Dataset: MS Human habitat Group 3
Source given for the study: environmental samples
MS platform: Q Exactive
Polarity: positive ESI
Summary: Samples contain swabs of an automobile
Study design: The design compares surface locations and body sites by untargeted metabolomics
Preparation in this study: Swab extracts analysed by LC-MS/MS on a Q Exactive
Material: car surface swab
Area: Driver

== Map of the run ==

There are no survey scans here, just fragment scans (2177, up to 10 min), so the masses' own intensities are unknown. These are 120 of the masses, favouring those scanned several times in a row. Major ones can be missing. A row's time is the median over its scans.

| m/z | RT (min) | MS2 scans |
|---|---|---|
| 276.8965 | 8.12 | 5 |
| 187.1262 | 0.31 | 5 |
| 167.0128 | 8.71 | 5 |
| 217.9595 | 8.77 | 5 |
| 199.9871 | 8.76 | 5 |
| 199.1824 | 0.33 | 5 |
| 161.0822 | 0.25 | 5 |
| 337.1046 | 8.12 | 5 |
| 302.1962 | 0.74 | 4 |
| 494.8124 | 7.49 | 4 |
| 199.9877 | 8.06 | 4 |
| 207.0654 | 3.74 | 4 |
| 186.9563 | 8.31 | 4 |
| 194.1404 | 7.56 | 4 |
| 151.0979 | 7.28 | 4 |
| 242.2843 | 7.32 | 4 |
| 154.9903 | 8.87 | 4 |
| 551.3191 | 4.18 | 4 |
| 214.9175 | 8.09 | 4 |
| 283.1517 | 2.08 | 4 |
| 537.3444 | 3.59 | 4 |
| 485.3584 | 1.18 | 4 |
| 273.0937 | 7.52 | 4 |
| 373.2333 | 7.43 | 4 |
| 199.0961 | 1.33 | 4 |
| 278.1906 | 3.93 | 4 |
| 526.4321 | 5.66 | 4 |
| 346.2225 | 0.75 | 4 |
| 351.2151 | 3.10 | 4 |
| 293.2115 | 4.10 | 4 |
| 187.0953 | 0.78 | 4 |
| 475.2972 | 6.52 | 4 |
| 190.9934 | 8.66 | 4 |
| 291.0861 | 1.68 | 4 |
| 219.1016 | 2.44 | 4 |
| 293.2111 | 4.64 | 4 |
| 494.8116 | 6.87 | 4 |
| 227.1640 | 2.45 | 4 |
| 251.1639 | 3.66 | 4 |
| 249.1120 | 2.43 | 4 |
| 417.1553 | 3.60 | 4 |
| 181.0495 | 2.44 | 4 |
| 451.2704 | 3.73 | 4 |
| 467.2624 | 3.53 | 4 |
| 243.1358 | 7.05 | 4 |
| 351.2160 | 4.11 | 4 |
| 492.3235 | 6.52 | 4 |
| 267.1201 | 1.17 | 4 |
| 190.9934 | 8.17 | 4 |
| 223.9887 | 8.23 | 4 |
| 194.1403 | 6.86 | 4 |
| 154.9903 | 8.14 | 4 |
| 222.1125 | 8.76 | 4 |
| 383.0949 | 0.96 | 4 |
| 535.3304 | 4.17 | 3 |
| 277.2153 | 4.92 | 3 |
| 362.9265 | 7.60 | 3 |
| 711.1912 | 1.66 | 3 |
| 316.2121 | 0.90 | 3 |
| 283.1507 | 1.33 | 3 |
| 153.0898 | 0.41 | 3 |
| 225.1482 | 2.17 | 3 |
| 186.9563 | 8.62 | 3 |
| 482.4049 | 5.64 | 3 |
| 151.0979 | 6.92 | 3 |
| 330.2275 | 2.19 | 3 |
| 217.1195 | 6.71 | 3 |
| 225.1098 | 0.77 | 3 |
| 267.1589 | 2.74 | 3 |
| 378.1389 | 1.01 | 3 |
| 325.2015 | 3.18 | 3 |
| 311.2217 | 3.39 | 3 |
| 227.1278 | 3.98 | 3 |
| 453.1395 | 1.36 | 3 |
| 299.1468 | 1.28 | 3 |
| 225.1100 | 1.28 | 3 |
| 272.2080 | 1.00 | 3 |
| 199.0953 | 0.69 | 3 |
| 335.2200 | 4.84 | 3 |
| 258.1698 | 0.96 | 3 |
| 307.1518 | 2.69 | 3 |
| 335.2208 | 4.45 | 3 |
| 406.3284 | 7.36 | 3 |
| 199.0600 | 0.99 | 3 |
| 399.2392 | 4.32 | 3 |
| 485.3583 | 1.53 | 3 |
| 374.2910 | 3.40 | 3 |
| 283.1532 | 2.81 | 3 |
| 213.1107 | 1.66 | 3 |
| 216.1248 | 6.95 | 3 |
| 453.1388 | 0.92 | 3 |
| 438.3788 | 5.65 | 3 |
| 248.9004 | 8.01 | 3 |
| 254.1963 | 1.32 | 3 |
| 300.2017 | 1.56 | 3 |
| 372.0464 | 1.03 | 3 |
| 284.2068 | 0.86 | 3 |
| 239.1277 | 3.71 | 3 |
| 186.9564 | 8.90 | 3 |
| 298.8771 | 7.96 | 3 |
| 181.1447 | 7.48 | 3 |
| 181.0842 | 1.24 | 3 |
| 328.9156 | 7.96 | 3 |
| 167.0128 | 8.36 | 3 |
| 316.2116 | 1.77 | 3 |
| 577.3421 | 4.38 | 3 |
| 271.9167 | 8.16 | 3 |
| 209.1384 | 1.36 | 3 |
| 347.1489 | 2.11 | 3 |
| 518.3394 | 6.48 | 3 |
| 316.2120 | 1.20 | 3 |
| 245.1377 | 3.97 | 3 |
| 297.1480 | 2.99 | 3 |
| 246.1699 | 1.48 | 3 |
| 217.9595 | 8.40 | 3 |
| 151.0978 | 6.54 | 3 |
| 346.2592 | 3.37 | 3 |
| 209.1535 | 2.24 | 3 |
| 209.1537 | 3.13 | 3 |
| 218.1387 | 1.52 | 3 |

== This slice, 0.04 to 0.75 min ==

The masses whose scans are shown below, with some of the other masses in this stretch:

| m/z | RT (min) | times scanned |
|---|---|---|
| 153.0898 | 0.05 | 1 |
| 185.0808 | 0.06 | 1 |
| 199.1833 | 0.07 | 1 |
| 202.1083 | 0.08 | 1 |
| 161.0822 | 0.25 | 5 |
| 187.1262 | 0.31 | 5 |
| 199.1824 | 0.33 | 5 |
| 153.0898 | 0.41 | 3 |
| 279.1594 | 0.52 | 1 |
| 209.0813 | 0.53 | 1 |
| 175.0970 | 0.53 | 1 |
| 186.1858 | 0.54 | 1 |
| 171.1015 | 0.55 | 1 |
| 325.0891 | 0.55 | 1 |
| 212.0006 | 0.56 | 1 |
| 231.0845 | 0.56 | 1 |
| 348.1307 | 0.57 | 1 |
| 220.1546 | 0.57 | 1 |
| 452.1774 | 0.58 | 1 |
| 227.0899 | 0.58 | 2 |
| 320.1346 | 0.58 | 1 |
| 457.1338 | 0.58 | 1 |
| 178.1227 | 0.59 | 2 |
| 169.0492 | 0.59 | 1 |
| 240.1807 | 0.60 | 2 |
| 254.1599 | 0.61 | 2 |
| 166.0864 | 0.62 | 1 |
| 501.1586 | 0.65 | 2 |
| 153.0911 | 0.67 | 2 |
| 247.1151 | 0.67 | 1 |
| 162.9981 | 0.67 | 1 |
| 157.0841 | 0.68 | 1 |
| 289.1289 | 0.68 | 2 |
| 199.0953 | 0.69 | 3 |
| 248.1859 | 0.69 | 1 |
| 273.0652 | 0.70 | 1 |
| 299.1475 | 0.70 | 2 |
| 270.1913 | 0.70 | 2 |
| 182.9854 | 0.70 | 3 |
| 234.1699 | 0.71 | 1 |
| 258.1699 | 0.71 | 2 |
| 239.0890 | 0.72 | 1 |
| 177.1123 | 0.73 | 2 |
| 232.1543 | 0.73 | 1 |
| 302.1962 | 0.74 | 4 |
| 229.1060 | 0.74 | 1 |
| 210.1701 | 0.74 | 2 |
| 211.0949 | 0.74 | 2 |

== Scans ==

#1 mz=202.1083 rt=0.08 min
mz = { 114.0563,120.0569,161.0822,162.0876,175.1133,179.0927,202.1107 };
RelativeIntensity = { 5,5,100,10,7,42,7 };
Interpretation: Ion formula C10H12N5+; adduct and structure open. This scan alone may not settle the call. Estimated probability 0.97.
Assigned peaks:
161.0822: C8H9N4+ loss of C2H3N
202.1107: precursor

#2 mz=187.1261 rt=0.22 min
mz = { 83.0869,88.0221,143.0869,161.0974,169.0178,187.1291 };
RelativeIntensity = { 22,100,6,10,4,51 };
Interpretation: Ranked ion formulas (unconfirmed): C9H19N2S+, score 0.31. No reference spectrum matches.

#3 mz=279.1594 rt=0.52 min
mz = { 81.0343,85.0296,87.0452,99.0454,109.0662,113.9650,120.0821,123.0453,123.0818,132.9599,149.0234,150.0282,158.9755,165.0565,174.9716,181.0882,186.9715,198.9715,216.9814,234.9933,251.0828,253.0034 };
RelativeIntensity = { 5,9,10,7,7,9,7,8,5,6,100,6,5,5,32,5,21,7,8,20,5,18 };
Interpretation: Ion formula C16H23O4+; adduct and structure open. This scan alone may not settle the call. Estimated probability 0.97.
Assigned peaks:
81.0343: C5H5O+
87.0452: C4H7O2+
123.0453: C7H7O2+
149.0234: C8H5O3+
Possible structures for C16H22O4 [M+H]+ (probability):
Diisobutyl phthalate, CC(C)COC(=O)c1ccccc1C(=O)OCC(C)C 0.04
Octyl hydrogen phthalate, CCCCCCCCOC(=O)c1ccccc1C(=O)O 0.04
Dibutyl phthalate, CCCCOC(=O)c1ccccc1C(=O)OCCCC 0.03
none of these 0.89

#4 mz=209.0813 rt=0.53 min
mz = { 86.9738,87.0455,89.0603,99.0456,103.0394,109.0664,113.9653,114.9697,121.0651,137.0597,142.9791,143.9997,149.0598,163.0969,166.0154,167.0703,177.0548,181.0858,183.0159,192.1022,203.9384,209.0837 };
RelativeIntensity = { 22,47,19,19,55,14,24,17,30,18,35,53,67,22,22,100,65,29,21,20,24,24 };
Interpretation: Ion formula C11H13O4+; adduct and structure open. Much of the strong signal is not assigned to this ion.

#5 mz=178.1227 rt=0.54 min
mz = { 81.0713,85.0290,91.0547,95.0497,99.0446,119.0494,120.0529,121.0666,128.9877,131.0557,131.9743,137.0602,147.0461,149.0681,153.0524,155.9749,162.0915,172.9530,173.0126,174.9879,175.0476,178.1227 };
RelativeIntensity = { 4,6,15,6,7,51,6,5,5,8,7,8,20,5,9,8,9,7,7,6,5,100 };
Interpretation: C11H16NO+; most likely C11H15NO as [M+H]+. No structure assigned.

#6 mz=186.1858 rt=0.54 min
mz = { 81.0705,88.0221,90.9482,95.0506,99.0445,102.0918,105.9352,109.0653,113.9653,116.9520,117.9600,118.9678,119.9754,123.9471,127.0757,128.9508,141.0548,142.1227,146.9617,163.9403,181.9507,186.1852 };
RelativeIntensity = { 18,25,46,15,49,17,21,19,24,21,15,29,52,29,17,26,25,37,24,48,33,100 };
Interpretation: Tentative composition C11H24NO+. This scan alone may not settle the call. Much of the strong signal is not assigned to this ion.

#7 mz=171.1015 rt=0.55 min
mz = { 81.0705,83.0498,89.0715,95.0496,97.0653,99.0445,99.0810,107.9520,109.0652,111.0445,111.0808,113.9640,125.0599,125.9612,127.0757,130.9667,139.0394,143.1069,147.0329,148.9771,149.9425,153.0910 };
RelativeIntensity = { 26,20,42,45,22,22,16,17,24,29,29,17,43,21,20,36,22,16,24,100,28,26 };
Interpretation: C9H15O3+; most likely C9H14O3 as [M+H]+. No structure assigned. Estimated probability 0.95.
Assigned peaks:
81.0705: C6H9+ loss of C3H6O3
83.0498: C5H7O+ loss of C4H8O2
95.0496: C6H7O+ loss of C3H8O2
97.0653: C6H9O+ loss of C3H6O2
99.0445: C5H7O2+ loss of C4H8O
99.0810: C6H11O+ loss of C3H4O2
109.0652: C7H9O+ loss of C2H6O2
111.0445: C6H7O2+ loss of C3H8O
111.0808: C7H11O+ loss of C2H4O2
125.0599: C7H9O2+ loss of C2H6O
127.0757: C7H11O2+ loss of C2H4O
143.1069: C8H15O2+ loss of CO
153.0910: C9H13O2+ loss of H2O

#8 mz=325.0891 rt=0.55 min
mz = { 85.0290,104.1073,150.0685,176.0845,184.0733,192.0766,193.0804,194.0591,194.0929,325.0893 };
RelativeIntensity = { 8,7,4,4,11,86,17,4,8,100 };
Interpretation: Tentative composition C13H18NaO8+. Estimated probability 0.85.
Assigned peaks:
85.0290: C4H5O2+
325.0893: precursor

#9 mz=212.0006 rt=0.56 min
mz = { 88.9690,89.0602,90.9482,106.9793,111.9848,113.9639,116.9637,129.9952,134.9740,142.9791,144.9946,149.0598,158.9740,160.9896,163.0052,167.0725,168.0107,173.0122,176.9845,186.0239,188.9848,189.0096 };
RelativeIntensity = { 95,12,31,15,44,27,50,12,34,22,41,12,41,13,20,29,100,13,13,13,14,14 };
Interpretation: Likely iron adduct ion: FeC7H10NO3+. Estimated probability 0.93.

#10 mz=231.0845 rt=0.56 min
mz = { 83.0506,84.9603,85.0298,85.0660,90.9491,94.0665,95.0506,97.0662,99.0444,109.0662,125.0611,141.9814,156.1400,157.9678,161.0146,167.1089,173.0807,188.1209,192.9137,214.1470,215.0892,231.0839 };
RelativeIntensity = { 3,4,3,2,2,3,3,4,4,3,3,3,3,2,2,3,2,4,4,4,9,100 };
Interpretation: Tentative composition C8H16NaO6+. This scan alone may not settle the call.

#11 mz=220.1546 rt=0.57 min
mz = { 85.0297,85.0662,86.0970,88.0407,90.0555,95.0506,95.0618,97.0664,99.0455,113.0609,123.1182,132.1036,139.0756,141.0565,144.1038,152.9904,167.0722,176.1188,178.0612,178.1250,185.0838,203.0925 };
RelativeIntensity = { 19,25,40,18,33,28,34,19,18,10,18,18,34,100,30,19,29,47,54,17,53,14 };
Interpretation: Ion formula C10H22NO4+; adduct and structure open. This ion alone may not settle the call. Much of the strong signal is not assigned to this ion.

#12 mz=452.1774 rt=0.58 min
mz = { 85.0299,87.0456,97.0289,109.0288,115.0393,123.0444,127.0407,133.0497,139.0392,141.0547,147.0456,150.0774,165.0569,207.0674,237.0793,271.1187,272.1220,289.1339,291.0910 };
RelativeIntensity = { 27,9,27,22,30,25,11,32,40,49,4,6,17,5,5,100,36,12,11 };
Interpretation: [M+NH4]+ of C18H26O12; a weak lead is COc1cc(OC2OC(COC3OCC(O)(CO)C3O)C(O)C(O)C2O)ccc1O or something close to it. Estimated probability 0.51.
Assigned peaks:
97.0289: C5H5O2+
109.0288: C6H5O2+
115.0393: C5H7O3+
123.0444: C7H7O2+
133.0497: C5H9O4+
139.0392: C7H7O3+
141.0547: C7H9O3+
165.0569: C12H7N+•
271.1187: C13H19O6+

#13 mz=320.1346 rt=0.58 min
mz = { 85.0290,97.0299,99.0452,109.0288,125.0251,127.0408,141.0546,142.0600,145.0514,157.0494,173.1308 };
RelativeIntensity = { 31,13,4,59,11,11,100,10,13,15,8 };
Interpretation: C13H22NO8+; most likely C13H18O8 as [M+NH4]+. No structure assigned. This scan alone may not settle the call. Estimated probability 0.86.
Assigned peaks:
85.0290: C4H5O2+
99.0452: C5H7O2+
109.0288: C6H5O2+
141.0546: C7H9O3+
157.0494: C7H9O4+

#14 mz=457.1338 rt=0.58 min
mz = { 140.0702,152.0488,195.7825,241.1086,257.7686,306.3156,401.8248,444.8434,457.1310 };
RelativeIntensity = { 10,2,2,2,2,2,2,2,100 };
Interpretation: Elutes with scan 12, and together they fit one molecule, C18H26O12, as [M+NH4]+ there and [M+Na]+ here. So this ion is probably C18H26NaO12+.

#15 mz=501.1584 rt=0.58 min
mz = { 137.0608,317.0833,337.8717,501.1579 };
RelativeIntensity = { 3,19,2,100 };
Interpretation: C20H30NaO13+; most likely C20H30O13 as [M+Na]+. No structure assigned.

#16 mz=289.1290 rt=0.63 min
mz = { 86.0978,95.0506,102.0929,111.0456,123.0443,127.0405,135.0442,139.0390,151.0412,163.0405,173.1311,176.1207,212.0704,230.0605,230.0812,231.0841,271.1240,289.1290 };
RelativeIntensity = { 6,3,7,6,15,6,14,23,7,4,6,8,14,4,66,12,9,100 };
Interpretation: C14H17N4O3+; most likely C14H16N4O3 as [M+H]+. No structure assigned. Estimated probability 0.75.
Assigned peaks:
123.0443: C7H7O2+
135.0442: C8H7O2+
139.0390: C7H7O3+
176.1207: C12H16O+•
212.0704: C13H10NO2+ loss of CH7N3O
230.0812: C13H12NO3+ loss of CH5N3
289.1290: precursor

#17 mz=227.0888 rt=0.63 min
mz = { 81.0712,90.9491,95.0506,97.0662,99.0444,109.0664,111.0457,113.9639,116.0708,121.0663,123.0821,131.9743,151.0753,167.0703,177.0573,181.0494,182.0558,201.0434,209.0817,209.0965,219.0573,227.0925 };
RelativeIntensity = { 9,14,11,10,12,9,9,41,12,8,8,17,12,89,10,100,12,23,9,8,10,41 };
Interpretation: Ion formula C9H16NaO5+; adduct and structure open. This ion alone may not settle the call. Much of the strong signal is not assigned to this ion.

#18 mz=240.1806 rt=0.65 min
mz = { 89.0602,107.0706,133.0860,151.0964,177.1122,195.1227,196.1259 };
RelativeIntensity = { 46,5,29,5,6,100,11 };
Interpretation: [M+NH4]+ of C10H22O5, probably 3,6,9,12-Tetraoxatetradecan-1-ol, CCOCCOCCOCCOCCO. Estimated probability 0.73. Likely class: Organooxygen compounds.
Assigned peaks:
89.0602: C4H9O2+
107.0706: C4H11O3+ from *OCCOCCO
151.0964: C6H15O4+ from *OCCOCCOCCO
177.1122: C8H17O4+
195.1227: C8H19O5+ loss of C2H7N
Possible structures for C10H22O5 [M+NH4]+ (probability):
3,6,9,12-Tetraoxatetradecan-1-ol, CCOCCOCCOCCOCCO 0.73
none of these 0.27

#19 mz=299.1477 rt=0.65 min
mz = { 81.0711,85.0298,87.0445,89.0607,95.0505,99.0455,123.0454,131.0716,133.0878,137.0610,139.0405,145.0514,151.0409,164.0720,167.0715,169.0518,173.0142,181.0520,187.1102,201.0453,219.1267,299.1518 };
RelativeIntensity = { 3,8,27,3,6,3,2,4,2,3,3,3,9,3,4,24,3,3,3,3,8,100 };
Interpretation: By mass alone: 87.0445 C4H7O2+. No confident formula. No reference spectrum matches.

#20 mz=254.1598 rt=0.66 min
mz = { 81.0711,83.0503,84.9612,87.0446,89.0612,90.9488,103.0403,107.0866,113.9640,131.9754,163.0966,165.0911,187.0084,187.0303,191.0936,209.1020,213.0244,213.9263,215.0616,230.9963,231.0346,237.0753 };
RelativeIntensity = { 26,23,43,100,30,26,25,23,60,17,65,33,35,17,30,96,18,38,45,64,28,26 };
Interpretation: Tentative composition C10H24NO6+. Much of the strong signal is not assigned to this ion.

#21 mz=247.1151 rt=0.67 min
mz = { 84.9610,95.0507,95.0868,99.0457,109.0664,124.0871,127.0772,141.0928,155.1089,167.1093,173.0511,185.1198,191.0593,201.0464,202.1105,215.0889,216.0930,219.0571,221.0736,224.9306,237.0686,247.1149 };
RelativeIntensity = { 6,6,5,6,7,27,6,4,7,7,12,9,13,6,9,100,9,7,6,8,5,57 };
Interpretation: Neutral losses: CH4O to 215.0889. By mass alone: 124.0871 C6H10N3+. No confident formula. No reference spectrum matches.

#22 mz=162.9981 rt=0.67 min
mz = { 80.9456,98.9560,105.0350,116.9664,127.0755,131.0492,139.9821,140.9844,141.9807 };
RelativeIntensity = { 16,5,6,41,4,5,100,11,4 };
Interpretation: Likely inorganic or metal-containing ion. Estimated probability 0.80.

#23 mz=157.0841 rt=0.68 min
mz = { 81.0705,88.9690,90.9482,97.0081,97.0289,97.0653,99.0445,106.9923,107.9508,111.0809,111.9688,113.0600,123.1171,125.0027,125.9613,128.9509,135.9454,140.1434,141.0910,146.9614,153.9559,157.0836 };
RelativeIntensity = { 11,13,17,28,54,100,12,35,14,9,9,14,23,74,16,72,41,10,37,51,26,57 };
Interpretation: Tentative composition C6H14NaO3+. This spectrum alone may not be enough to confirm it. Much of the strong signal is not assigned to this ion.

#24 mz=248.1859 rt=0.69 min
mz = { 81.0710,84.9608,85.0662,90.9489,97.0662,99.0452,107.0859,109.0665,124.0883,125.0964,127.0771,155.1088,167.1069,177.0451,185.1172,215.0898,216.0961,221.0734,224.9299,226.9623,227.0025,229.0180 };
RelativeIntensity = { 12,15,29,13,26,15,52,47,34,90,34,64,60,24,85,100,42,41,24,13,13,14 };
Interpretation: Tentative composition C12H26NO4+. This scan alone may not settle the call. Much of the strong signal is not assigned to this ion.

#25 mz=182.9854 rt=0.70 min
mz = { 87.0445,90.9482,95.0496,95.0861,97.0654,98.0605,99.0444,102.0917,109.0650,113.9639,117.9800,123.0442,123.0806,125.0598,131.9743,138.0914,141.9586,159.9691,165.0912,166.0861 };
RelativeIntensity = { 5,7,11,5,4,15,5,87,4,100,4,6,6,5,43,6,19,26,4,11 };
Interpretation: Likely iron adduct ion: FeC5H7N2O2+. Estimated probability 0.70.

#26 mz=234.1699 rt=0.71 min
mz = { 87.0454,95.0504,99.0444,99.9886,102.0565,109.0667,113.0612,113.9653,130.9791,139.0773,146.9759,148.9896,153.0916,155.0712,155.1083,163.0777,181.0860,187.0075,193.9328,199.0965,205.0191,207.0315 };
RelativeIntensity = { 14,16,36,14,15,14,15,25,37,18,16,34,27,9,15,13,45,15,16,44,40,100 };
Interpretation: C11H24NO4+; most likely C11H20O4 as [M+NH4]+. No structure assigned. Much of the strong signal is not assigned to this ion.

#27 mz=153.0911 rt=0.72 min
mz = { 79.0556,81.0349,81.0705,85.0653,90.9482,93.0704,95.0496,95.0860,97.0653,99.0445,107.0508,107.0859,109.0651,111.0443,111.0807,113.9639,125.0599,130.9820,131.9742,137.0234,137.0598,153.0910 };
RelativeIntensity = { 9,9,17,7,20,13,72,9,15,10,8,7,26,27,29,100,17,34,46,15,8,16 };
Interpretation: C9H13O2+; most likely C9H12O2 as [M+H]+. No structure assigned.

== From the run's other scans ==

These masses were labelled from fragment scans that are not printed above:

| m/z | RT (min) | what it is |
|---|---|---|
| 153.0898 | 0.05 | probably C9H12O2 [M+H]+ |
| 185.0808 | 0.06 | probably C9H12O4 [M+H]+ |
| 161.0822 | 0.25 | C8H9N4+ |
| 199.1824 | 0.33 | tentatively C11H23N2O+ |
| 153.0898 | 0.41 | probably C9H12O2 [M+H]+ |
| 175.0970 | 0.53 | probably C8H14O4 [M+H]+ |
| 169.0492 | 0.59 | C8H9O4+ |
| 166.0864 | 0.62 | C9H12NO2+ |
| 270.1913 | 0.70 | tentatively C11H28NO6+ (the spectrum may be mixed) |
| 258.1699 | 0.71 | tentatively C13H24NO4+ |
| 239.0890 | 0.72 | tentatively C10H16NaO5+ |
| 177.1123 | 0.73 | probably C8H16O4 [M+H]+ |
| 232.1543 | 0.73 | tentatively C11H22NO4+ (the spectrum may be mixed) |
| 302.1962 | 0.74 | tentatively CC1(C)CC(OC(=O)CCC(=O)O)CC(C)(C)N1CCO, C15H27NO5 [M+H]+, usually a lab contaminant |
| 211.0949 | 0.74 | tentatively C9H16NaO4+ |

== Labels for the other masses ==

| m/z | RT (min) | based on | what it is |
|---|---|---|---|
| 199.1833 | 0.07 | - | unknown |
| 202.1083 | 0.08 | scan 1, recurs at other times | probably C10H12N5+ (perhaps background, or a peak's tail) |
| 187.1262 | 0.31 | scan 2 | unknown |
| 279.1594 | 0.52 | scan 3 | probably C16H23O4+ |
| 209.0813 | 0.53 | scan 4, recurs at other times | probably C11H13O4+ (the spectrum may be mixed) (perhaps background, or a peak's tail) |
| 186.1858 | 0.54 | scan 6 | tentatively C11H24NO+ (the spectrum may be mixed) |
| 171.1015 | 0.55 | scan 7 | probably C9H14O3 [M+H]+ |
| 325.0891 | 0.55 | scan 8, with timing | probably [M+Na]+ of the molecule that gives 320.1346 (C13H18O8) |
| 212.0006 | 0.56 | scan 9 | probably an iron adduct ion |
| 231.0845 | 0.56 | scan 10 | tentatively C8H16NaO6+ |
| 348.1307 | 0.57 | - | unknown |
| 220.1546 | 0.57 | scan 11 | probably C10H22NO4+ (the spectrum may be mixed) |
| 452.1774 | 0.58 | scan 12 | tentatively COc1cc(OC2OC(COC3OCC(O)(CO)C3O)C(O)C(O)C2O)ccc1O or an isomer, C18H26O12 [M+NH4]+ |
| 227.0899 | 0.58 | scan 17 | probably C9H16NaO5+ (the spectrum may be mixed) |
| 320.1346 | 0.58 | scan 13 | probably C13H18O8 [M+NH4]+ |
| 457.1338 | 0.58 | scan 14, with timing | probably [M+Na]+ of the molecule that gives 452.1774 (C18H26O12) |
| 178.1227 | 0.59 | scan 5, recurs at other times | probably C11H15NO [M+H]+ (perhaps background, or a peak's tail) |
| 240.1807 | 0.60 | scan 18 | likely 3,6,9,12-Tetraoxatetradecan-1-ol, C10H22O5 [M+NH4]+, usually a lab contaminant |
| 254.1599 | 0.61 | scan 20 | tentatively C10H24NO6+ (the spectrum may be mixed) |
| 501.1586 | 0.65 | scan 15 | probably C20H30O13 [M+Na]+ |
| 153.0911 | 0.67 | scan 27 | probably C9H12O2 [M+H]+ |
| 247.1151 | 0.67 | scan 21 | unknown |
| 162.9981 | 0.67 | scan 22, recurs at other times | probably an inorganic or metal-containing ion (perhaps background, or a peak's tail) |
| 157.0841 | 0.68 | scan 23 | tentatively C6H14NaO3+ (the spectrum may be mixed) |
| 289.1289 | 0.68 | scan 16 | probably C14H16N4O3 [M+H]+ |
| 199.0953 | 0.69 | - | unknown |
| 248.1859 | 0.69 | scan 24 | tentatively C12H26NO4+ (the spectrum may be mixed) |
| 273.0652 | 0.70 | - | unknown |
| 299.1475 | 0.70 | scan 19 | unknown |
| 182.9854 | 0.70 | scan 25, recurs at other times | probably an iron adduct ion (perhaps background, or a peak's tail) |
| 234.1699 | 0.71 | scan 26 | probably C11H20O4 [M+NH4]+ (the spectrum may be mixed) |
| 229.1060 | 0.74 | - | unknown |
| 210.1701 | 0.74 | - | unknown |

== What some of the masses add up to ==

- At 0.58 min, 2 masses probably come from one molecule, tentatively COc1cc(OC2OC(COC3OCC(O)(CO)C3O)C(O)C(O)C2O)ccc1O or an isomer (C18H26O12): 452.1774 [M+NH4]+ and 457.1338 [M+Na]+.
- At 0.58 min, 2 masses probably come from one molecule, C13H18O8: 320.1346 [M+NH4]+ and 325.0891 [M+Na]+.